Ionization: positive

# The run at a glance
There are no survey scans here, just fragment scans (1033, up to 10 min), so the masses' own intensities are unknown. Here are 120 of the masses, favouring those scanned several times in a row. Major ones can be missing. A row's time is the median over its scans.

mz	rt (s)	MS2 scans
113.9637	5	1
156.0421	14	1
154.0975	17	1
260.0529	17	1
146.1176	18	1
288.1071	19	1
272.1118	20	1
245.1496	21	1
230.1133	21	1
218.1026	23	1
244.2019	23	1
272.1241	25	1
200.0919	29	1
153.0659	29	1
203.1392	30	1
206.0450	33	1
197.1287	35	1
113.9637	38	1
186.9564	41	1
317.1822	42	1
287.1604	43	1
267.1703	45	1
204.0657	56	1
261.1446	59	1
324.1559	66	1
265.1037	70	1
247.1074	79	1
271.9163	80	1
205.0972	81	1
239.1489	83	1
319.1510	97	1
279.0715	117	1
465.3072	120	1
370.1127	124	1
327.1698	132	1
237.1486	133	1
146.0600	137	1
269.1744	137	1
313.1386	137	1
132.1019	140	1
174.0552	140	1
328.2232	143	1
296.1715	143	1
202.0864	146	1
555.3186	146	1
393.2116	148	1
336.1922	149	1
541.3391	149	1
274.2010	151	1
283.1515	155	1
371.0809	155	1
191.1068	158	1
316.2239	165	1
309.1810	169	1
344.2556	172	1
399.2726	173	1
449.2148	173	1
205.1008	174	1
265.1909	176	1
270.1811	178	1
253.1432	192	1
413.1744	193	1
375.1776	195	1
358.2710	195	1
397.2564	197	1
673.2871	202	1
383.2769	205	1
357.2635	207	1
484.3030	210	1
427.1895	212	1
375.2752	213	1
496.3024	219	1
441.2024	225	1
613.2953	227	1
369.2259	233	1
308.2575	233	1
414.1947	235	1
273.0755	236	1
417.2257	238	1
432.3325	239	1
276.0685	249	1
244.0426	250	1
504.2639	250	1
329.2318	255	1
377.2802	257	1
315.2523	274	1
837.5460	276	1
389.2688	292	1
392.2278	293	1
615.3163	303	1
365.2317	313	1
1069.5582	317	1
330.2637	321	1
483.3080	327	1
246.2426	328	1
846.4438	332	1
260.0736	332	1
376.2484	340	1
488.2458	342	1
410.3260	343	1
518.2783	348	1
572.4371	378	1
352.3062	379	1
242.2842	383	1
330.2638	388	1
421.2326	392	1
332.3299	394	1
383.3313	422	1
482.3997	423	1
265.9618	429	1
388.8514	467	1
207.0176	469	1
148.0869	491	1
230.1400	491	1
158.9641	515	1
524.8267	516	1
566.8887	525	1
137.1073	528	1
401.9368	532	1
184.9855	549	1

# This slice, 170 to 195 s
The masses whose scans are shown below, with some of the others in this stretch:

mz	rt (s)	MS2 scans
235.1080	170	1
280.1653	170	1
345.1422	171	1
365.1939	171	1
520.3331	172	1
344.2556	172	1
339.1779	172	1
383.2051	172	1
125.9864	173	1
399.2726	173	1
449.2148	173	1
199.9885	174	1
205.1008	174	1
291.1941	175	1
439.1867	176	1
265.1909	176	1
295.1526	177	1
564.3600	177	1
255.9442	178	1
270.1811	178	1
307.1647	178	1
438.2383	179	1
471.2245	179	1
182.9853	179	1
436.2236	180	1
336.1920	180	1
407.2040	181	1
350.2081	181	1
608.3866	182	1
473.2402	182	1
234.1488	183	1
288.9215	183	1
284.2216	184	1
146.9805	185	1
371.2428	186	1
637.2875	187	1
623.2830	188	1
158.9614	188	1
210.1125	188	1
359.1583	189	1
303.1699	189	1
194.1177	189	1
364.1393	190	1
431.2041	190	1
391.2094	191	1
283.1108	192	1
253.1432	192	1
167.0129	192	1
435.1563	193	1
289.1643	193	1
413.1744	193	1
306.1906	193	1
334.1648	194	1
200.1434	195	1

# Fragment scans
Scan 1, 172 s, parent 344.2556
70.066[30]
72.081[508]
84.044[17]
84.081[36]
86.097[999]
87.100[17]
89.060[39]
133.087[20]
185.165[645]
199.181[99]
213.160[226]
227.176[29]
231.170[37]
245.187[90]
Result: Likely formula C17H33N3O4 ([M+H]+, ion C17H34N3O4+). Likely class: Polypeptides.
Peak formulas, by exact mass: m/z 245.187 C12H25N2O3+ (loss of C5H9NO); m/z 213.160 C11H21N2O2+ (loss of C6H13NO2); m/z 199.181 C11H23N2O+ (loss of C6H11NO3); m/z 185.165 C10H21N2O+ (loss of C7H13NO3); m/z 86.097 C5H12N+; m/z 72.081 C4H10N+
Structure candidates for C17H33N3O4 [M+H]+, most likely first: Val-Ile-Ile, CCC(C)C(NC(=O)C(NC(=O)C(N)C(C)C)C(C)CC)C(=O)O 6%; Val-Ile-Leu, CCC(C)C(NC(=O)C(N)C(C)C)C(=O)NC(CC(C)C)C(=O)O 4%; Val-Leu-Ile, CCC(C)C(NC(=O)C(CC(C)C)NC(=O)C(N)C(C)C)C(=O)O 3%; something else 87%

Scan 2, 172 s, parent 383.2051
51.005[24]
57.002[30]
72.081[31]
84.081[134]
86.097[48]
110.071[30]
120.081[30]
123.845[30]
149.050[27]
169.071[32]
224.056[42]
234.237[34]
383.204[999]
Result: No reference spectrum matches. Formula: undetermined. Small ions: 120.081 C8H10N+, 110.071 C5H8N3+, 86.097 C5H12N+, 84.081 C5H10N+, 72.081 C4H10N+.

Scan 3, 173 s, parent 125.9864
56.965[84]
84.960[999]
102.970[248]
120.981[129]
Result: Probably not a sample metabolite as such: calcium adduct ion, CaC3H4NO2+.

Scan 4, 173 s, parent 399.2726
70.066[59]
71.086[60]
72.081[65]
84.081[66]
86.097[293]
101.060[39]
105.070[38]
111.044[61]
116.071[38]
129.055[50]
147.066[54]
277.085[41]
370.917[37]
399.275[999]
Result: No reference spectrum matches. Formula: undetermined. Small ions: 116.071 C5H10NO2+, 111.044 C6H7O2+, 105.070 C8H9+, 101.060 C5H9O2+, 86.097 C5H12N+, 84.081 C5H10N+, 72.081 C4H10N+, 71.086 C5H11+, 70.066 C4H8N+.

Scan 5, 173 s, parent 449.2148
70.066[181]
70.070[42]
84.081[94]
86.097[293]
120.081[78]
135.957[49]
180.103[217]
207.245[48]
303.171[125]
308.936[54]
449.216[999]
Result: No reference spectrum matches. Formula: undetermined. Small ions: 120.081 C8H10N+, 86.097 C5H12N+, 84.081 C5H10N+, 70.066 C4H8N+.

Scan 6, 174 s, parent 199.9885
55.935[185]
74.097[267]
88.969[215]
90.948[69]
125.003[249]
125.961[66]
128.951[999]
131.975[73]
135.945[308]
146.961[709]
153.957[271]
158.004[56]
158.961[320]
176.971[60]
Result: Likely inorganic or metal-containing ion.

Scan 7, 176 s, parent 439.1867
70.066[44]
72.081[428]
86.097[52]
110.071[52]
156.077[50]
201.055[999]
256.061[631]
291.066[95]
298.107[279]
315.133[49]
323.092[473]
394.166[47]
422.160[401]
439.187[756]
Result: Likely formula C24H26N2O6 ([M+H]+, ion C24H27N2O6+).
Peak formulas, by exact mass: m/z 439.187 C24H27N2O6+ precursor; m/z 422.160 C24H24NO6+ (loss of NH3); m/z 394.166 C23H24NO5+ (loss of CH3NO); m/z 323.092 C19H15O5+ (loss of C5H12N2O); m/z 315.133 C17H19N2O4+ (loss of C7H8O2); m/z 298.107 C17H16NO4+ (loss of C7H11NO2); m/z 291.066 C18H11O4+ (loss of C6H16N2O2); m/z 256.061 C14H10NO4+ (loss of C10H17NO2); m/z 201.055 C12H9O3+; m/z 86.097 C5H12N+; m/z 72.081 C4H10N+; m/z 70.066 C4H8N+

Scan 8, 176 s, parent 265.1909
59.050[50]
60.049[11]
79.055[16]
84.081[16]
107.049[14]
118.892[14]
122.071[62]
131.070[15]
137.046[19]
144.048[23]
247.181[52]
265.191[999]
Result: Tentative composition C15H25N2O2+.
Peak formulas, by exact mass: m/z 265.191 C15H25N2O2+ precursor; m/z 247.181 C15H23N2O+ (loss of H2O); m/z 107.049 C7H7O+ (loss of C8H18N2O); m/z 84.081 C5H10N+ (loss of C10H15NO2); m/z 79.055 C6H7+ (loss of C9H18N2O2); m/z 59.050 C3H7O+
Structure candidates for C15H24N2O2 [M+H]+, most likely first: O=C1CCCC2C3CC(O)CN4CCCC(CN12)C34 4%; 17-hydroxylupanine, O=C1CCCC2C3CC(CN12)C1CCCCN1C3O 3%; O=C1CC(O)CC2C3CCCN4CCCC(CN12)C34 3%; something else 90%

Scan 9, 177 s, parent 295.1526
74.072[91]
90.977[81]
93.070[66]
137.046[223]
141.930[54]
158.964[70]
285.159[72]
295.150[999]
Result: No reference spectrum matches. Formula: undetermined. Small ions: 93.070 C7H9+, 74.072 C2H8N3+.

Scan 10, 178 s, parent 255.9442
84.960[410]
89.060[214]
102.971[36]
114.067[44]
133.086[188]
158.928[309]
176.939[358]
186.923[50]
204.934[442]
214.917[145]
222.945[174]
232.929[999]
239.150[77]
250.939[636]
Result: Likely inorganic or metal-containing ion.

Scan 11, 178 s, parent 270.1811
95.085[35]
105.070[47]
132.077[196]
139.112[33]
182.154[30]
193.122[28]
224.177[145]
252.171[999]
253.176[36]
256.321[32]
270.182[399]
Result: Likely formula C13H23N3O3 ([M+H]+, ion C13H24N3O3+).
Peak formulas, by exact mass: m/z 270.182 C13H24N3O3+ precursor; m/z 252.171 C13H22N3O2+ (loss of H2O); m/z 224.177 C12H22N3O+ (loss of CH2O2); m/z 132.077 C4H10N3O2+ (loss of C9H14O); m/z 105.070 C8H9+ (loss of C5H15N3O3)

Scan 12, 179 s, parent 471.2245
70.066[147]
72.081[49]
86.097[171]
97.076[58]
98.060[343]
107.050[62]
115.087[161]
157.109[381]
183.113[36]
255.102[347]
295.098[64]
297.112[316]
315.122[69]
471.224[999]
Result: Tentative composition C24H31N4O6+. Another ion of the same compound would help confirm this.
Peak formulas, by exact mass: m/z 471.224 C24H31N4O6+ precursor; m/z 297.112 C18H17O4+ (loss of C6H14N4O2); m/z 295.098 C18H15O4+ (loss of C6H16N4O2); m/z 255.102 C16H15O3+; m/z 183.113 C9H15N2O2+; m/z 157.109 C6H13N4O+; m/z 115.087 C5H11N2O+; m/z 107.050 C7H7O+; m/z 98.060 C5H8NO+; m/z 97.076 C5H9N2+; m/z 86.097 C5H12N+; m/z 72.081 C4H10N+; m/z 70.066 C4H8N+

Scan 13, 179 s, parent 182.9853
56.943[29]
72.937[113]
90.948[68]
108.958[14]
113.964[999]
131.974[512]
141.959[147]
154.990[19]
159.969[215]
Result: Likely inorganic or metal-containing ion.

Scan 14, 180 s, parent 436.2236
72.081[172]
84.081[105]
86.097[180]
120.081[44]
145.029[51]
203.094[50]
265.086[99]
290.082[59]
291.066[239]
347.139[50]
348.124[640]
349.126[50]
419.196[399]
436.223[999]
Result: Likely formula C25H29N3O4 ([M+H]+, ion C25H30N3O4+).
Peak formulas, by exact mass: m/z 436.223 C25H30N3O4+ precursor; m/z 419.196 C25H27N2O4+ (loss of NH3); m/z 348.124 C21H18NO4+ (loss of C4H12N2); m/z 347.139 C21H19N2O3+ (loss of C4H11NO); m/z 291.066 C18H11O4+ (loss of C7H19N3); m/z 290.082 C18H12NO3+ (loss of C7H18N2O); m/z 265.086 C17H13O3+ (loss of C8H17N3O); m/z 145.029 C9H5O2+; m/z 120.081 C8H10N+; m/z 86.097 C5H12N+; m/z 84.081 C5H10N+; m/z 72.081 C4H10N+
Structure candidates for C25H29N3O4 [M+H]+, most likely first: Cadabicine, O=C1C=Cc2ccc(O)c(c2)Oc2ccc(cc2)C=CC(=O)NCCCNCCCCN1 22%; O=C1C=Cc2ccc(cc2)Oc2cc(ccc2O)C=CC(=O)NCCCNCCCCN1 (in silico) 6%; something else 72%

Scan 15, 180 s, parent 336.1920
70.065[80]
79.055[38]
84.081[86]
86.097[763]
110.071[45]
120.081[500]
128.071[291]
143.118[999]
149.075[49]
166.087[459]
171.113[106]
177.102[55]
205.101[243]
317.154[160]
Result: [M+H]+ of C17H25N3O4; a weak lead is Gly-Leu-Phe, CC(C)CC(NC(=O)CN)C(=O)NC(Cc1ccccc1)C(=O)O or something close to it.
Peak formulas, by exact mass: m/z 205.101 C16H13+; m/z 177.102 C10H13N2O+ (loss of C7H13NO3); m/z 171.113 C8H15N2O2+ (loss of C9H11NO2); m/z 166.087 C9H12NO2+ (loss of C8H14N2O2); m/z 143.118 C7H15N2O+ (loss of C10H11NO3); m/z 128.071 C6H10NO2+; m/z 120.081 C8H10N+; m/z 110.071 C5H8N3+; m/z 86.097 C5H12N+; m/z 84.081 C5H10N+; m/z 70.065 C4H8N+
Structure candidates for C17H25N3O4 [M+H]+, most likely first: Gly-Leu-Phe, CC(C)CC(NC(=O)CN)C(=O)NC(Cc1ccccc1)C(=O)O 29%; Gly-Phe-Leu, CC(C)CC(NC(=O)C(Cc1ccccc1)NC(=O)CN)C(=O)O 5%; Gly-Phe-Ile, CCC(C)C(NC(=O)C(Cc1ccccc1)NC(=O)CN)C(=O)O 5%; Gly-Ile-Phe, CCC(C)C(NC(=O)CN)C(=O)NC(Cc1ccccc1)C(=O)O 5%; something else 56%

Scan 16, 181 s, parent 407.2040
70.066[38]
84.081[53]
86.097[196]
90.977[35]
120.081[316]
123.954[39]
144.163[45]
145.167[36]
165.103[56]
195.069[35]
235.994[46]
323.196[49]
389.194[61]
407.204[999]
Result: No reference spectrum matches. Tentative formulas, best first: C18H27N6O5+ 0.19. Neutral losses: H2O to 389.194. Small ions: 165.103 C9H13N2O+, 120.081 C8H10N+, 86.097 C5H12N+, 84.081 C5H10N+, 70.066 C4H8N+.

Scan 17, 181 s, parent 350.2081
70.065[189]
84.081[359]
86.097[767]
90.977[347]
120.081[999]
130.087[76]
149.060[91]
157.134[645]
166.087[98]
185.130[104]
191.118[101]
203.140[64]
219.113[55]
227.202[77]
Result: [M+H]+ of C18H27N3O4; a weak lead is Ala-Leu-Phe, CC(C)CC(NC(=O)C(C)N)C(=O)NC(Cc1ccccc1)C(=O)O or something close to it. Likely class: Polypeptides.
Peak formulas, by exact mass: m/z 219.113 C12H15N2O2+ (loss of C6H13NO2); m/z 191.118 C11H15N2O+ (loss of C7H13NO3); m/z 185.130 C9H17N2O2+ (loss of C9H11NO2); m/z 166.087 C9H12NO2+ (loss of C9H16N2O2); m/z 157.134 C8H17N2O+ (loss of C10H11NO3); m/z 149.060 C9H9O2+; m/z 130.087 C6H12NO2+; m/z 120.081 C8H10N+; m/z 86.097 C5H12N+; m/z 84.081 C5H10N+; m/z 70.065 C4H8N+
Structure candidates for C18H27N3O4 [M+H]+, most likely first: Ala-Leu-Phe, CC(C)CC(NC(=O)C(C)N)C(=O)NC(Cc1ccccc1)C(=O)O 40%; Ala-Ile-Phe, CCC(C)C(NC(=O)C(C)N)C(=O)NC(Cc1ccccc1)C(=O)O 4%; Ala-Phe-Leu, CC(C)CC(NC(=O)C(Cc1ccccc1)NC(=O)C(C)N)C(=O)O 3%; something else 53%

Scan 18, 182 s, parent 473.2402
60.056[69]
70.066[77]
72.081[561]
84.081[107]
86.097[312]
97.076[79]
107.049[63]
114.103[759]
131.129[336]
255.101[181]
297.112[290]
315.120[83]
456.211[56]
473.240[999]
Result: Likely formula C24H32N4O6 ([M+H]+, ion C24H33N4O6+). This scan alone may not settle the call.
Peak formulas, by exact mass: m/z 473.240 C24H33N4O6+ precursor; m/z 315.120 C16H17N3O4+•; m/z 297.112 C18H17O4+ (loss of C6H16N4O2); m/z 255.101 C16H15O3+; m/z 131.129 C5H15N4+; m/z 114.103 C5H12N3+; m/z 107.049 C7H7O+; m/z 97.076 C5H9N2+; m/z 86.097 C5H12N+; m/z 84.081 C5H10N+; m/z 72.081 C4H10N+; m/z 70.066 C4H8N+

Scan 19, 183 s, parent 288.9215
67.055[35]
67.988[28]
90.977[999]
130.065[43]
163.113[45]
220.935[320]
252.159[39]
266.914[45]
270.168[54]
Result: Likely inorganic or metal-containing ion.

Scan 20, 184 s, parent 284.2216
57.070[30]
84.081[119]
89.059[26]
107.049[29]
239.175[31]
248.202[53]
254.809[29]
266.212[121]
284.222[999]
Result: Composition C16H30NO3+; not identified further.
Peak formulas, by exact mass: m/z 284.222 C16H30NO3+ precursor; m/z 266.212 C16H28NO2+ (loss of H2O); m/z 248.202 C16H26NO+ (loss of 2 H2O); m/z 107.049 C7H7O+; m/z 84.081 C5H10N+; m/z 57.070 C4H9+

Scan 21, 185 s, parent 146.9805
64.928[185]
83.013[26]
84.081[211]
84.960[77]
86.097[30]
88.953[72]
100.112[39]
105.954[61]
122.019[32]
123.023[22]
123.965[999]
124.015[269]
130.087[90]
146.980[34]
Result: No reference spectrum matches. Formula: undetermined.

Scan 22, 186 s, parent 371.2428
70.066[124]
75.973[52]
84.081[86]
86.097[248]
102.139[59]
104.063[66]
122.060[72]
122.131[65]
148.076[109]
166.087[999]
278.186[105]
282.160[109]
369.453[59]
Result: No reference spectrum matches. Formula: undetermined. Small ions: 86.097 C5H12N+, 84.081 C5H10N+, 70.066 C4H8N+.

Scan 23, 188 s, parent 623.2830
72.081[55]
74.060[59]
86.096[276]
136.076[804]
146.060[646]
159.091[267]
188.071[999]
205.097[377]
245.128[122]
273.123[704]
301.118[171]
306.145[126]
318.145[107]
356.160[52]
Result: Tentative composition C31H39N6O8+.
Peak formulas, by exact mass: m/z 318.145 C16H20N3O4+; m/z 306.145 C15H20N3O4+; m/z 301.118 C16H17N2O4+; m/z 273.123 C15H17N2O3+; m/z 245.128 C14H17N2O2+; m/z 205.097 C11H13N2O2+; m/z 188.071 C11H10NO2+; m/z 159.091 C10H11N2+; m/z 146.060 C9H8NO+; m/z 136.076 C8H10NO+; m/z 86.096 C5H12N+; m/z 74.060 C3H8NO+; m/z 72.081 C4H10N+

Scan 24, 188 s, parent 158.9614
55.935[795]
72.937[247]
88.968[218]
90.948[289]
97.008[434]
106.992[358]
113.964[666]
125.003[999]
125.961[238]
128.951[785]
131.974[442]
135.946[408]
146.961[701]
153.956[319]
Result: Likely salt cluster ion.

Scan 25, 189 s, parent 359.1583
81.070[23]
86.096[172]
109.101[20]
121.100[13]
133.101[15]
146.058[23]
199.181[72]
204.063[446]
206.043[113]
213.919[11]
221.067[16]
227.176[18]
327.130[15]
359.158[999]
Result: Likely formula C17H24N2O5 ([M+Na]+, ion C17H24N2NaO5+).
Peak formulas, by exact mass: m/z 359.158 C17H24N2NaO5+ precursor; m/z 206.043 C8H9NNaO4+ (loss of C9H15NO); m/z 204.063 C9H11NNaO3+ (loss of C8H13NO2); m/z 146.058 C7H9NNaO+; m/z 109.101 C8H13+; m/z 86.096 C5H12N+; m/z 81.070 C6H9+

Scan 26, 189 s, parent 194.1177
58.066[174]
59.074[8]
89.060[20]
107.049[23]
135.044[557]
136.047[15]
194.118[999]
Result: Tentatively (4-carboxyphenyl)methyl-trimethylazanium, C[N+](C)(C)Cc1ccc(C(=O)O)cc1 (C11H16NO2, [M]+).
Peak formulas, by exact mass: m/z 194.118 C11H16NO2+ precursor; m/z 135.044 C8H7O2+ (loss of C3H9N); m/z 107.049 C7H7O+ (loss of C4H9NO); m/z 58.066 C3H8N+ (loss of C8H8O2)
Structure candidates for C11H16NO2 [M]+, most likely first: (4-carboxyphenyl)methyl-trimethylazanium, C[N+](C)(C)Cc1ccc(C(=O)O)cc1 58%; (3-carboxyphenyl)methyl-trimethylazanium, C[N+](C)(C)Cc1cccc(C(=O)O)c1 6%; something else 36%

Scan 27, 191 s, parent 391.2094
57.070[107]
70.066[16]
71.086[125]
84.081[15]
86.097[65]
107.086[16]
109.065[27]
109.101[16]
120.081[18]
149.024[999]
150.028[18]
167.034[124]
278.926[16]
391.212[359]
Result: Likely formula C20H32O6 ([M+Na]+, ion C20H32NaO6+). This scan alone may not settle the call.
Peak formulas, by exact mass: m/z 391.212 C20H32NaO6+ precursor; m/z 167.034 C8H7O4+; m/z 149.024 C8H5O3+; m/z 71.086 C5H11+; m/z 57.070 C4H9+

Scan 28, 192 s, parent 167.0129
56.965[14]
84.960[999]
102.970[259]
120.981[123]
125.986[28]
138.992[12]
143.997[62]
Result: Likely inorganic or metal-containing ion.

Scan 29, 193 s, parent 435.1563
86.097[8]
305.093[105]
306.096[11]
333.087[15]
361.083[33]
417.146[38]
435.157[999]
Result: Likely formula C19H28N2O6S ([M+Na]+, ion C19H28N2NaO6S+).
Peak formulas, by exact mass: m/z 435.157 C19H28N2NaO6S+ precursor; m/z 417.146 C19H26N2NaO5S+ (loss of H2O); m/z 361.083 C15H18N2NaO5S+ (loss of C4H10O); m/z 333.087 C14H18N2NaO4S+ (loss of C5H10O2); m/z 305.093 C13H18N2NaO3S+ (loss of C6H10O3); m/z 86.097 C5H12N+
Structure candidates for C19H28N2O6S [M+Na]+, most likely first: CC(C)(CO)C(O)C(=O)NCCC(=O)NCCSC(=O)C(O)c1ccccc1 (in silico) 17%; CC(C)(CO)C(O)C(=O)NCCC(=O)NCCSC(=O)Cc1ccc(O)cc1 (in silico) 5%; something else 78%

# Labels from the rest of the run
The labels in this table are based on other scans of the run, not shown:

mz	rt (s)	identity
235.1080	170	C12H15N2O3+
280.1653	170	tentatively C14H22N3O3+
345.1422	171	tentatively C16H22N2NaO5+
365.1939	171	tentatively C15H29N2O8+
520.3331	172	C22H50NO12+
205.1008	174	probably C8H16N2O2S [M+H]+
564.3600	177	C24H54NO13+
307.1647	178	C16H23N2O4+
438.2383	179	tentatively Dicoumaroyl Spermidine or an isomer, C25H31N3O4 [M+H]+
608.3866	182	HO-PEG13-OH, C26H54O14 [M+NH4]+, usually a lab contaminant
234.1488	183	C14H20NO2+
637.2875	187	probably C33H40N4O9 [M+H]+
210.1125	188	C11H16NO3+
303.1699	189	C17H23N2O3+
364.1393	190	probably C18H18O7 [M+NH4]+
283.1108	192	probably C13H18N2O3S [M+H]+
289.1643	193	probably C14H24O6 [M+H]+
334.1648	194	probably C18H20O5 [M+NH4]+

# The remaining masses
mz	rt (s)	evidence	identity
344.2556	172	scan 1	probably C17H33N3O4 [M+H]+
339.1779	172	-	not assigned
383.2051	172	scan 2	not assigned
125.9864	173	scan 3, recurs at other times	probably a calcium adduct ion (perhaps background, or a peak's tail)
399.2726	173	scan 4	not assigned
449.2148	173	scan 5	not assigned
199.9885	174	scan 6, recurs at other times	probably an inorganic or metal-containing ion (perhaps background, or a peak's tail)
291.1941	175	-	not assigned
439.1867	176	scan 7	probably C24H26N2O6 [M+H]+
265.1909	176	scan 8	tentatively C15H25N2O2+
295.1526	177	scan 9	not assigned
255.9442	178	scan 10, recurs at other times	probably an inorganic or metal-containing ion (perhaps background, or a peak's tail)
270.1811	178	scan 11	probably C13H23N3O3 [M+H]+
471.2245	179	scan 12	tentatively C24H31N4O6+
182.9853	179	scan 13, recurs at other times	probably an inorganic or metal-containing ion (perhaps background, or a peak's tail)
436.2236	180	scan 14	probably C25H29N3O4 [M+H]+
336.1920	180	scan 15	tentatively Gly-Leu-Phe or an isomer, C17H25N3O4 [M+H]+
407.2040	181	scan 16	not assigned
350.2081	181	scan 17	tentatively Ala-Leu-Phe or an isomer, C18H27N3O4 [M+H]+
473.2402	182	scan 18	probably C24H32N4O6 [M+H]+
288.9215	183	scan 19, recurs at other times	probably an inorganic or metal-containing ion (perhaps background, or a peak's tail)
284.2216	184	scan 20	C16H30NO3+
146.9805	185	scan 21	not assigned
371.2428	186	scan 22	not assigned
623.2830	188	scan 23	tentatively C31H39N6O8+
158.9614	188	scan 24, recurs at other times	probably a salt cluster ion (perhaps background, or a peak's tail)
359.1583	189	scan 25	probably C17H24N2O5 [M+Na]+
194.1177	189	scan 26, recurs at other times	tentatively (4-carboxyphenyl)methyl-trimethylazanium, C11H16NO2 [M]+, usually a lab contaminant (perhaps background, or a peak's tail)
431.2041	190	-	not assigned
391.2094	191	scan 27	probably C20H32O6 [M+Na]+
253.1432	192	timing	probably [M+H-2H2O]+ of the molecule that gives 289.1643 (C14H24O6)
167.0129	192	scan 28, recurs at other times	probably an inorganic or metal-containing ion (perhaps background, or a peak's tail)
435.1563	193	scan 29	probably C19H28N2O6S [M+Na]+
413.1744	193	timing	probably [M+H]+ of the molecule that gives 435.1563 (C19H28N2O6S)
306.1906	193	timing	probably [M+NH4]+ of the molecule that gives 289.1643 (C14H24O6)
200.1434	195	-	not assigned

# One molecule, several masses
- At 193 s, 2 masses probably come from one molecule, C19H28N2O6S: 435.1563 [M+Na]+ and 413.1744 [M+H]+.
- At 193 s, 3 masses probably come from one molecule, C14H24O6: 289.1643 [M+H]+, 306.1906 [M+NH4]+ and 253.1432 [M+H-2H2O]+.